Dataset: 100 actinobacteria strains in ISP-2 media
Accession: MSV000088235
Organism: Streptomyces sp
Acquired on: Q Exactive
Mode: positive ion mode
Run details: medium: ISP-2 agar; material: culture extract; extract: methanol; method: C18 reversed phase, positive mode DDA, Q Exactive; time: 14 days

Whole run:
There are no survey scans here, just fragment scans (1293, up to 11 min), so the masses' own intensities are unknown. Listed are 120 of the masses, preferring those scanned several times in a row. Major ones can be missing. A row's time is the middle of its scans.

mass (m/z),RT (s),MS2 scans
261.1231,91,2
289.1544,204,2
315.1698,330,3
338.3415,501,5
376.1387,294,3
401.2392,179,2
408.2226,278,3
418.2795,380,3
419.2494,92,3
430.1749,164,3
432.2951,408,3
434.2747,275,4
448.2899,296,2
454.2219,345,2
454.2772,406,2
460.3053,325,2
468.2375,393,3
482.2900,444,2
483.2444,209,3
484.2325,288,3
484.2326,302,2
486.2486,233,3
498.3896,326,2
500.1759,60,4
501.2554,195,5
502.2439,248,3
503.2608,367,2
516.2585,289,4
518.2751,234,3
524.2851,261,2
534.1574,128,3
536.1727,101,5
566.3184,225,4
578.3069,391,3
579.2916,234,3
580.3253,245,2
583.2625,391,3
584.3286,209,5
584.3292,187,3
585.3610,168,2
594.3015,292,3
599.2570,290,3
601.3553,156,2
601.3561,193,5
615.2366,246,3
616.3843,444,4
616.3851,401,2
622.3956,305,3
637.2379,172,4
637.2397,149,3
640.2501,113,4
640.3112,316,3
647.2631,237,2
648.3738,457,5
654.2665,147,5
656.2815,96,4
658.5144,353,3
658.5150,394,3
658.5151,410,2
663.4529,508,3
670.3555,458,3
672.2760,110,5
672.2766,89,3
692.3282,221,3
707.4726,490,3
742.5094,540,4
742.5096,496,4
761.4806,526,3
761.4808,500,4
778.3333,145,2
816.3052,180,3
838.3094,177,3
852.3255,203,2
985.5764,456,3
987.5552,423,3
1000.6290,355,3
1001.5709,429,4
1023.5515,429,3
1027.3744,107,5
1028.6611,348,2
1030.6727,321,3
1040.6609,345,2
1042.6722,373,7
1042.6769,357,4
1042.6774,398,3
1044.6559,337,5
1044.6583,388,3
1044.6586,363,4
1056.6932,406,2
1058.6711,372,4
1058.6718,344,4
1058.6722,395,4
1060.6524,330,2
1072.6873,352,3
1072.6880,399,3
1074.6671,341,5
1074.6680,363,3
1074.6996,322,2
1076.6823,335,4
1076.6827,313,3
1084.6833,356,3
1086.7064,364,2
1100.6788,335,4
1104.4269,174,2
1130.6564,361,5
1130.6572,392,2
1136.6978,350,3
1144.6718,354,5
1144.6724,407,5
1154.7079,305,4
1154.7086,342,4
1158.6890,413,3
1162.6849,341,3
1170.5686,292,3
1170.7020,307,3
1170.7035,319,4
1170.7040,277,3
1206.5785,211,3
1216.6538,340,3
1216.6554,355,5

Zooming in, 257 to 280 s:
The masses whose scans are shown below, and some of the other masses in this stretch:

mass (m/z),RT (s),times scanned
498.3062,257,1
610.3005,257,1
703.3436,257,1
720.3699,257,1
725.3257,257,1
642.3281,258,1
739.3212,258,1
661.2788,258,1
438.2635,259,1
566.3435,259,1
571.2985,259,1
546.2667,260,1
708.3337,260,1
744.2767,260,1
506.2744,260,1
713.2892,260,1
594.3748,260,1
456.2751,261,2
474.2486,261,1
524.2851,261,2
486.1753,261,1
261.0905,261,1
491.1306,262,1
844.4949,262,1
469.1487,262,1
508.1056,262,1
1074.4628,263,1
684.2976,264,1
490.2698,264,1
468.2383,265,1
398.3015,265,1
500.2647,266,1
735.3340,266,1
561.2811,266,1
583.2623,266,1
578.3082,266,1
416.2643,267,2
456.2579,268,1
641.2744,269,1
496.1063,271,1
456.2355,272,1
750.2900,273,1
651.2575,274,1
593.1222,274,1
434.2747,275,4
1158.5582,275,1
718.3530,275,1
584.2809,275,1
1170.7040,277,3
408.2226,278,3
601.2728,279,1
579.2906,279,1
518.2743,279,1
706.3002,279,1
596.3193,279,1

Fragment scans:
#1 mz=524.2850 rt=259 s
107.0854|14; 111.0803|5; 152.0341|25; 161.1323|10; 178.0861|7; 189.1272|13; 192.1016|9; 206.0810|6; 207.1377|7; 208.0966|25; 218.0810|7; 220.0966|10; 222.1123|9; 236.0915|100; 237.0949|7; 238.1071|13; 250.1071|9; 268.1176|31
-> Likely formula C27H41NO9 ([M+H]+, ion C27H42NO9+). This ion alone may not settle the call.
Fragment ions:
268.1176 C13H18NO5+
250.1071 C13H16NO4+
238.1071 C12H16NO4+
236.0915 C12H14NO4+
222.1123 C12H16NO3+
220.0966 C12H14NO3+
218.0810 C12H12NO3+
208.0966 C11H14NO3+
207.1377 C13H19O2+
206.0810 C11H12NO3+
192.1016 C11H14NO2+
189.1272 C13H17O+
178.0861 C10H12NO2+
161.1323 C12H17+
152.0341 C7H6NO3+
111.0803 C7H11O+
107.0854 C8H11+

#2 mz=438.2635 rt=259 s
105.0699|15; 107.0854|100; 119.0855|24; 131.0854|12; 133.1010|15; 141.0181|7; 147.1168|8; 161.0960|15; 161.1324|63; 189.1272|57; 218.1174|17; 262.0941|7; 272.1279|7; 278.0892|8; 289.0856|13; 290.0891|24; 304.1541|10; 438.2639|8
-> Composition C27H36NO4+; not identified further.
Fragment ions:
438.2639 C27H36NO4+ precursor
304.1541 C17H22NO4+ (C10H14 lost)
272.1279 C16H18NO3+ (C11H18O lost)
218.1174 C13H16NO2+
189.1272 C13H17O+
161.1324 C12H17+
161.0960 C11H13O+
147.1168 C11H15+
141.0181 C6H5O4+
133.1010 C10H13+
131.0854 C10H11+
119.0855 C9H11+
107.0854 C8H11+
105.0699 C8H9+

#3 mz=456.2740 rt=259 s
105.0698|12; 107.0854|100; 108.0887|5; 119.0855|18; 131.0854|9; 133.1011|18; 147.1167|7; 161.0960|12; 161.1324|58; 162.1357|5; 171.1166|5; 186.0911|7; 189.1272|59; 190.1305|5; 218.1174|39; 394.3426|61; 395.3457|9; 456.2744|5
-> Composition C27H38NO5+; not identified further.
Fragment ions:
456.2744 C27H38NO5+ precursor
218.1174 C13H16NO2+
189.1272 C13H17O+
186.0911 C12H12NO+
171.1166 C13H15+
161.1324 C12H17+
161.0960 C11H13O+
147.1167 C11H15+
133.1011 C10H13+
131.0854 C10H11+
119.0855 C9H11+
107.0854 C8H11+
105.0698 C8H9+

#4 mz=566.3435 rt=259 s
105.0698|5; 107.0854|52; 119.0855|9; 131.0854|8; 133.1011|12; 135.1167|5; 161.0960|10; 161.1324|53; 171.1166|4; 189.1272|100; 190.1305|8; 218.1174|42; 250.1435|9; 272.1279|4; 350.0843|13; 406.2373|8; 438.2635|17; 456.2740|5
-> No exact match. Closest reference: a known compound, COC1CCC=C(C)C(=O)Nc2cc(O)cc(c2)CC(C)CC(OC)C(O)C(C)C=C(C)C1OC(N)=O ([M+NH4]+ 536.3330), shifted by +30.0106 (+CH2O). So [M+NH4]+ of C29H44N2O8. Treat the relationship as a lead only.
Fragment ions:
456.2740 C27H38NO5+
438.2635 C27H36NO4+
406.2373 C26H32NO3+
218.1174 C13H16NO2+
189.1272 C13H17O+
161.1324 C12H17+
161.0960 C11H13O+
133.1011 C10H13+
131.0854 C10H11+
119.0855 C9H11+
107.0854 C8H11+
105.0698 C8H9+

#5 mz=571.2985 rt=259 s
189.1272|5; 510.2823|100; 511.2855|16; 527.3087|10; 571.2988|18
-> Comes out with scan 4, and together they fit one molecule, C29H44N2O8, as [M+NH4]+ there and [M+Na]+ here. Tentatively COC1CCC=C(C)C(=O)Nc2cc(O)c(C)c(c2)C(O)C(C)CC(OC)C(O)C(C)C=C(C)C1OC(N)=O or a related isomer (C29H44N2O8, [M+Na]+).
Fragment ions:
571.2988 C29H44N2NaO8+ precursor
527.3087 C28H44N2NaO6+ (CO2 lost)
510.2823 C28H41NNaO6+ (CH3NO2 lost)
189.1272 C13H17O+

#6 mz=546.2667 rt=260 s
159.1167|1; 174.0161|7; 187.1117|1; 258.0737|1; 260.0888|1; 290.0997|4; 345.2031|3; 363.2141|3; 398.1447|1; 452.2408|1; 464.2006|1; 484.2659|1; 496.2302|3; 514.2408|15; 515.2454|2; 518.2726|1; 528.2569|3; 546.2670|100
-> Comes out with scan 1, and the two masses fit one molecule, C27H41NO9, as [M+H]+ there and [M+Na]+ here. So this ion is probably C27H41NNaO9+.
Fragment ions:
546.2670 C27H41NNaO9+ precursor
528.2569 C27H39NNaO8+ (H2O lost)
518.2726 C26H41NNaO8+ (CO lost)
514.2408 C26H37NNaO8+ (CH4O lost)
452.2408 C25H35NNaO5+ (C2H6O4 lost)
363.2141 C19H32NaO5+ (C8H9NO4 lost)
345.2031 C19H30NaO4+
290.0997 C13H17NNaO5+
260.0888 C12H15NNaO4+
258.0737 C12H13NNaO4+
187.1117 C13H15O+
174.0161 C7H5NNaO3+
159.1167 C12H15+

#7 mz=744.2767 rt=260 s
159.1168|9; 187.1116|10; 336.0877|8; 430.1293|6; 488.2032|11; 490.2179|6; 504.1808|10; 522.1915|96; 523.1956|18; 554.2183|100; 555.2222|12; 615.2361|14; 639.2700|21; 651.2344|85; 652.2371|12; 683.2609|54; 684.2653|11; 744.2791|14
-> Losses from the precursor: C5H7NO3 to 615.2361. By mass alone: 159.1168 C12H15+.

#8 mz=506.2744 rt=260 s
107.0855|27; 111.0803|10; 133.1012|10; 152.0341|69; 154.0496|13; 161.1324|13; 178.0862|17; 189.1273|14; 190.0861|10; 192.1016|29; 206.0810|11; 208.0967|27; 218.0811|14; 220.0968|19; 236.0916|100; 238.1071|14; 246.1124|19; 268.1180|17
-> Appears at about the same time as scan 1, and the two masses fit one molecule, C27H41NO9, as [M+H]+ there and [M+H-H2O]+ here. So this ion is probably C27H40NO8+.
Fragment ions:
268.1180 C13H18NO5+
246.1124 C14H16NO3+
238.1071 C12H16NO4+
236.0916 C12H14NO4+
220.0968 C12H14NO3+
218.0811 C12H12NO3+
208.0967 C11H14NO3+
206.0810 C11H12NO3+
192.1016 C11H14NO2+
190.0861 C11H12NO2+
189.1273 C13H17O+
178.0862 C10H12NO2+
161.1324 C12H17+
154.0496 C7H8NO3+
152.0341 C7H6NO3+
133.1012 C10H13+
111.0803 C7H11O+
107.0855 C8H11+
Ranked candidates for C27H39NO8 [M+H]+:
COC1CCC=C(C)C(=O)NC2=CC(=O)C(O)=C(CC(C)CC(OC)C(O)C(C)C=C(C)C1O)C2=O (in silico), p=12%
other, p=88%

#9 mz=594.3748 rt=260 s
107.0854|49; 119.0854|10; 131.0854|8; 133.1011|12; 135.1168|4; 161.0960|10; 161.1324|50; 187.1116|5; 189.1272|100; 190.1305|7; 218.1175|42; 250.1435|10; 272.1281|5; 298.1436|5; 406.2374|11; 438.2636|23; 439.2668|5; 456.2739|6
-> By mass alone: 161.1324 C12H17+, 133.1011 C10H13+, 131.0854 C10H11+, 119.0854 C9H11+, 107.0854 C8H11+.

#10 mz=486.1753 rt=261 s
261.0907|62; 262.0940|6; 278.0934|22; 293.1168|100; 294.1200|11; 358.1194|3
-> Formula C25H24O9, ion [M+NH4]+. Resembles Echoside B (c1(-c2ccccc2)cc(OC2OC(C(=O)O)C(O)C(O)C2O)c(-c2ccccc2)c(O)c1OC) but not peak for peak; possibly an isomer. Class: Benzene and substituted derivatives.
Fragment ions:
293.1168 C19H17O3+ (C6H11NO6 lost)
278.0934 C18H14O3+•
261.0907 C18H13O2+

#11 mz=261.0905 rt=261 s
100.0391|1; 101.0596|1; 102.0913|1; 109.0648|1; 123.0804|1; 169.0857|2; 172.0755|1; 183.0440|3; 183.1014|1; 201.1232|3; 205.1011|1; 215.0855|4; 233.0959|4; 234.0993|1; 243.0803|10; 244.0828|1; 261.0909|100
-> Likely formula C18H12O2 ([M+H]+, ion C18H13O2+).
Fragment ions:
261.0909 C18H13O2+ precursor
243.0803 C18H11O+ (H2O lost)
233.0959 C17H13O+ (CO lost)
215.0855 C17H11+ (CH2O2 lost)
205.1011 C16H13+ (C2O2 lost)
183.0440 C12H7O2+ (C6H6 lost)

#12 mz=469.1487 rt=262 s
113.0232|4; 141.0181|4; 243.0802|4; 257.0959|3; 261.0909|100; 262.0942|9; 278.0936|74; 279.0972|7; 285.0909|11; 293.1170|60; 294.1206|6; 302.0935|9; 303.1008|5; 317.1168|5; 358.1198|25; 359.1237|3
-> Appears at about the same time as scan 10, and together they fit one molecule, C25H24O9, as [M+NH4]+ there and [M+H]+ here. [M+H]+ of C25H24O9; probably Echoside B, COc1c(-c2ccccc2)cc(OC2OC(C(=O)O)C(O)C(O)C2O)c(-c2ccccc2)c1O or a near isomer.
Fragment ions:
358.1198 C23H18O4+•
317.1168 C21H17O3+ (C4H8O6 lost)
303.1008 C20H15O3+ (C5H10O6 lost)
293.1170 C19H17O3+ (C6H8O6 lost)
285.0909 C20H13O2+ (C5H12O7 lost)
278.0936 C18H14O3+•
261.0909 C18H13O2+
113.0232 C5H5O3+
Ranked candidates for C25H24O9 [M+H]+:
Echoside B, COc1c(-c2ccccc2)cc(OC2OC(C(=O)O)C(O)C(O)C2O)c(-c2ccccc2)c1O, p=39%
other, p=61%

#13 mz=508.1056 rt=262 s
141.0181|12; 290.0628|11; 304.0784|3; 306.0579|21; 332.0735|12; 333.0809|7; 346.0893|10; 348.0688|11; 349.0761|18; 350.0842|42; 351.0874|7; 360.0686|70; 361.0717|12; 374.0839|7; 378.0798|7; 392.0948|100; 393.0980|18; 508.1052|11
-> Losses from the precursor: C6H8O6 to 332.0735. By mass alone: 141.0181 C6H5O4+.

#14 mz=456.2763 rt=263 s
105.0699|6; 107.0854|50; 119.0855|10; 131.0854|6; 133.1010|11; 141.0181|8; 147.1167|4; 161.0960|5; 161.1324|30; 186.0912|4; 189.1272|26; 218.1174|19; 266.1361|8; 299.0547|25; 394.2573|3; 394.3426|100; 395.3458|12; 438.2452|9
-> Composition C27H38NO5+; not identified further.
Fragment ions:
218.1174 C13H16NO2+
189.1272 C13H17O+
161.1324 C12H17+
161.0960 C11H13O+
141.0181 C6H5O4+
133.1010 C10H13+
131.0854 C10H11+
119.0855 C9H11+
107.0854 C8H11+
105.0699 C8H9+

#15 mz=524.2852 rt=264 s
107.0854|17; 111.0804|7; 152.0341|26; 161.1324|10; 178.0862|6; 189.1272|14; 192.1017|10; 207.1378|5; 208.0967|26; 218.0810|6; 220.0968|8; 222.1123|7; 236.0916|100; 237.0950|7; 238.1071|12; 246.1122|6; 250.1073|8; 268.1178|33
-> Composition C27H42NO9+; not identified further. This ion alone may not settle the call.
Fragment ions:
268.1178 C13H18NO5+
250.1073 C13H16NO4+
246.1122 C14H16NO3+
238.1071 C12H16NO4+
236.0916 C12H14NO4+
222.1123 C12H16NO3+
220.0968 C12H14NO3+
218.0810 C12H12NO3+
208.0967 C11H14NO3+
207.1378 C13H19O2+
192.1017 C11H14NO2+
189.1272 C13H17O+
178.0862 C10H12NO2+
161.1324 C12H17+
152.0341 C7H6NO3+
111.0804 C7H11O+
107.0854 C8H11+

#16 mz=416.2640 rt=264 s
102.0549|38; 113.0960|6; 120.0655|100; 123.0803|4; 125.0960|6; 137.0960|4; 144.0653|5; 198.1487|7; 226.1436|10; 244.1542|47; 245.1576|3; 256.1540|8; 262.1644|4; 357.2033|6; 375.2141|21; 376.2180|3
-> Candidate ion formulas, none certain: C21H38NO7+, score 0.57. If C21H38NO7+: assigned product ions: 262.1644 C12H24NO5+, 256.1540 C13H22NO4+, 244.1542 C12H22NO4+, 226.1436 C12H20NO3+, 198.1487 C11H20NO2+, 137.0960 C9H13O+, 125.0960 C8H13O+, 113.0960 C7H13O+.

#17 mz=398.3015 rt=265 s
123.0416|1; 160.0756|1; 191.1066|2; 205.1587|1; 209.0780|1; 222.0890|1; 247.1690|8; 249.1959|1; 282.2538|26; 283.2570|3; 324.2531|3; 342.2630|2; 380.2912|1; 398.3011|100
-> Best ion formula, uncertain: C21H40N3O4+.
Fragment ions:
398.3011 C21H40N3O4+ precursor
342.2630 C19H36NO4+ (C2H4N2 lost)
324.2531 C19H34NO3+ (C2H6N2O lost)
282.2538 C16H32N3O+ (C5H8O3 lost)
205.1587 C14H21O+ (C7H19N3O3 lost)
191.1066 C12H15O2+
160.0756 C10H10NO+

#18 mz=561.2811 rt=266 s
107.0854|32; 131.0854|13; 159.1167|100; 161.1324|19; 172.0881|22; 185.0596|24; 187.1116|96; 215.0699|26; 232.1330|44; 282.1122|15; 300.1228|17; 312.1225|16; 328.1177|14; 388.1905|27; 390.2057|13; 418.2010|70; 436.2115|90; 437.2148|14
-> [M+H]+ of C29H40N2O9; best candidate, uncertain: Geldanamycin, COC1=C2CC(C)CC(OC)C(O)C(C)C=C(C)C(OC(N)=O)C(OC)C=CC=C(C)C(=O)NC(=CC1=O)C2=O.
Fragment ions:
436.2115 C26H30NO5+
418.2010 C26H28NO4+
328.1177 C18H18NO5+
312.1225 C18H18NO4+
300.1228 C17H18NO4+
282.1122 C17H16NO3+
232.1330 C14H18NO2+
215.0699 C13H11O3+
187.1116 C13H15O+
185.0596 C12H9O2+
172.0881 C12H12O+•
161.1324 C12H17+
159.1167 C12H15+
131.0854 C10H11+
107.0854 C8H11+
Ranked candidates for C29H40N2O9 [M+H]+:
Geldanamycin, COC1=C2CC(C)CC(OC)C(O)C(C)C=C(C)C(OC(N)=O)C(OC)C=CC=C(C)C(=O)NC(=CC1=O)C2=O, p=57%
other, p=43%

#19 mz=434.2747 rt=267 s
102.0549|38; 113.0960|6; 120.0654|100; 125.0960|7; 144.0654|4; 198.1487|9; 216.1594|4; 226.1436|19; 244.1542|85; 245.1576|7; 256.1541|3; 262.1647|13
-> Candidate ion formulas, none certain: C21H40NO8+, score 0.89. If C21H40NO8+: assigned product ions: 262.1647 C12H24NO5+, 244.1542 C12H22NO4+, 226.1436 C12H20NO3+, 198.1487 C11H20NO2+, 125.0960 C8H13O+, 113.0960 C7H13O+.

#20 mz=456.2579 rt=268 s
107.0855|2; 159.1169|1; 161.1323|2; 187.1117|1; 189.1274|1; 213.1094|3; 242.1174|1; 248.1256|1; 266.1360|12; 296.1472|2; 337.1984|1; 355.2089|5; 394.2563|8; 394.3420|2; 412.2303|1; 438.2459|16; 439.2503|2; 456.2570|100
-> By mass alone: 161.1323 C12H17+, 159.1169 C12H15+, 107.0855 C8H11+.

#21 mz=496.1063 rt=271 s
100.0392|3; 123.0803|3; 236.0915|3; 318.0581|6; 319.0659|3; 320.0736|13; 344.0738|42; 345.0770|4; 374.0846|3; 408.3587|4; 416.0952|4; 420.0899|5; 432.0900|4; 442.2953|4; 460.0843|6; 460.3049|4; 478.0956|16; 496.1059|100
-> Losses from the precursor: H2O to 478.0956, 2 H2O to 460.0843, CH2O2 + H2O to 432.0900, C6H8O6 to 320.0736. By mass alone: 123.0803 C8H11O+, 100.0392 C4H6NO2+. Candidate ion formulas, none certain: C25H22NO8S+, score 0.17.

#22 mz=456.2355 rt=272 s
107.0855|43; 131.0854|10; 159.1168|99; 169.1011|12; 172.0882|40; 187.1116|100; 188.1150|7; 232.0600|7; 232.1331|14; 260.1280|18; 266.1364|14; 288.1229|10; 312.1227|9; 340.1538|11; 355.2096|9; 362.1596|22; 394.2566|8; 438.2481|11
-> By mass alone: 169.1011 C13H13+, 159.1168 C12H15+, 131.0854 C10H11+, 107.0855 C8H11+.

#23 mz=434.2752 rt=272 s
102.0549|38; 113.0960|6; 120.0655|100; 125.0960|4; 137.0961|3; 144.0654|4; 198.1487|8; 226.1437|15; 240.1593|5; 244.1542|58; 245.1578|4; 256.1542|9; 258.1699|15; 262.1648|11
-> By mass alone: 120.0655 C4H10NO3+, 113.0960 C7H13O+, 102.0549 C4H8NO2+. Candidate ion formulas, none certain: C21H40NO8+, score 0.46.

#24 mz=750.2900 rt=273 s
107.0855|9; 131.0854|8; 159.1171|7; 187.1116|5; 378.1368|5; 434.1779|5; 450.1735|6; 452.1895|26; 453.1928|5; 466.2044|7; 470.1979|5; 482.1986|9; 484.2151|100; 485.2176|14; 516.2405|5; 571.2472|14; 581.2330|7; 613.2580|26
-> By mass alone: 159.1171 C12H15+, 131.0854 C10H11+, 107.0855 C8H11+. Candidate ion formulas, none certain: C29H49N3NaO18+, score 0.20.

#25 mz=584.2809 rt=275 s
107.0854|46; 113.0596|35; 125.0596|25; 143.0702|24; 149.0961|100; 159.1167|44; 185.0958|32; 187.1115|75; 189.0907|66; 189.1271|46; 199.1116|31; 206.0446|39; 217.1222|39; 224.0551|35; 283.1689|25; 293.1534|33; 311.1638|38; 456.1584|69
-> By mass alone: 159.1167 C12H15+, 149.0961 C10H13O+, 143.0702 C7H11O3+, 125.0596 C7H9O2+, 113.0596 C6H9O2+, 107.0854 C8H11+.

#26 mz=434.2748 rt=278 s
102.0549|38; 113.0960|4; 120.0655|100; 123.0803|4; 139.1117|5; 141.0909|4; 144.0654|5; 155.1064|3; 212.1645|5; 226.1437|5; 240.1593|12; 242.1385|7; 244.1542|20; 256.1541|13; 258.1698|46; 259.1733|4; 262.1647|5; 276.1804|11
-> Candidate ion formulas, none certain: C21H40NO8+, score 0.83. If C21H40NO8+: fragment formulas: 276.1804 C13H26NO5+, 262.1647 C12H24NO5+, 258.1698 C13H24NO4+, 256.1541 C13H22NO4+, 244.1542 C12H22NO4+, 242.1385 C12H20NO4+, 240.1593 C13H22NO3+, 226.1437 C12H20NO3+, 212.1645 C12H22NO2+, 139.1117 C9H15O+, 113.0960 C7H13O+.

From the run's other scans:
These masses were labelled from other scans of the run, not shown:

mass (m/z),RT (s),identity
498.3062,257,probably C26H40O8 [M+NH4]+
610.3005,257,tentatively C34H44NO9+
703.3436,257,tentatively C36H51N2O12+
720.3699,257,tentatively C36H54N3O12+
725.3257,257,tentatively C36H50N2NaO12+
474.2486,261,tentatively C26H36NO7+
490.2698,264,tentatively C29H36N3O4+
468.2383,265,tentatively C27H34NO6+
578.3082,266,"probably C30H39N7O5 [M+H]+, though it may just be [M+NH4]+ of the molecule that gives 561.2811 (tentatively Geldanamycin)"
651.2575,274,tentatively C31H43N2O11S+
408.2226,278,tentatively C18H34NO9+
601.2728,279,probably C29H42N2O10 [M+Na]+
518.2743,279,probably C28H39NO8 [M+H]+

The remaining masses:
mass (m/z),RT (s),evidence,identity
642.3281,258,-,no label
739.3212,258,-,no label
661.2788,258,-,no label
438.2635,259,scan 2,C27H36NO4+
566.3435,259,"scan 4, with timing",probably [M+NH4]+ of the molecule that gives 571.2985 (C29H44N2O8)
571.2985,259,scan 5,"tentatively COC1CCC=C(C)C(=O)Nc2cc(O)c(C)c(c2)C(O)C(C)CC(OC)C(O)C(C)C=C(C)C1OC(N)=O or an isomer, C29H44N2O8 [M+Na]+"
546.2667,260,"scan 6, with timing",probably [M+Na]+ of the molecule that gives 524.2851 (C27H41NO9)
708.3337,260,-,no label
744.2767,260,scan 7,no label
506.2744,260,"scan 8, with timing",probably [M+H-H2O]+ of the molecule that gives 524.2851 (C27H41NO9)
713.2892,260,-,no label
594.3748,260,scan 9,no label
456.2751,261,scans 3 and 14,C27H38NO5+
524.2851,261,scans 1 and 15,probably C27H41NO9 [M+H]+
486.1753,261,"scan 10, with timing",probably [M+NH4]+ of the molecule that gives 469.1487 (likely Echoside B or an isomer)
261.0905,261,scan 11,probably C18H12O2 [M+H]+
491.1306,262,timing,probably [M+Na]+ of the molecule that gives 469.1487 (likely Echoside B or an isomer)
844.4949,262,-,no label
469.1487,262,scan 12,"likely Echoside B or an isomer, C25H24O9 [M+H]+"
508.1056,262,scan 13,no label
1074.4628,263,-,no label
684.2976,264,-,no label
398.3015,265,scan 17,tentatively C21H40N3O4+
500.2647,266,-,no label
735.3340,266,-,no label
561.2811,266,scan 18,"tentatively Geldanamycin, C29H40N2O9 [M+H]+"
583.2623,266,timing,probably [M+Na]+ of the molecule that gives 561.2811 (tentatively Geldanamycin)
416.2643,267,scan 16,no label
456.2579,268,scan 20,no label
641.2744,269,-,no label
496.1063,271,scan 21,no label
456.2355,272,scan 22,no label
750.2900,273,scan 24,no label
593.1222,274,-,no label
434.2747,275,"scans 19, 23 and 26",no label
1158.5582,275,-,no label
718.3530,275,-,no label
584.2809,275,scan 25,no label
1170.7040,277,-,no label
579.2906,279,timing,probably [M+H]+ of the molecule that gives 601.2728 (C29H42N2O10)
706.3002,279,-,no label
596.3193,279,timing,probably [M+NH4]+ of the molecule that gives 601.2728 (C29H42N2O10)

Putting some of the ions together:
- At 259 s, 2 masses probably come from one molecule, tentatively COC1CCC=C(C)C(=O)Nc2cc(O)c(C)c(c2)C(O)C(C)CC(OC)C(O)C(C)C=C(C)C1OC(N)=O or an isomer (C29H44N2O8): 571.2985 [M+Na]+ and 566.3435 [M+NH4]+.
- At 261 s, 3 masses probably come from one molecule, C27H41NO9: 524.2851 [M+H]+, 546.2667 [M+Na]+ and 506.2744 [M+H-H2O]+.
- At 262 s, 3 masses probably come from one molecule, likely Echoside B or an isomer (C25H24O9): 469.1487 [M+H]+, 491.1306 [M+Na]+ and 486.1753 [M+NH4]+.
- At 266 s, 2 masses probably come from one molecule, tentatively Geldanamycin (C29H40N2O9): 561.2811 [M+H]+ and 583.2623 [M+Na]+.
- At 279 s, 3 masses probably come from one molecule, C29H42N2O10: 601.2728 [M+Na]+, 579.2906 [M+H]+ and 596.3193 [M+NH4]+.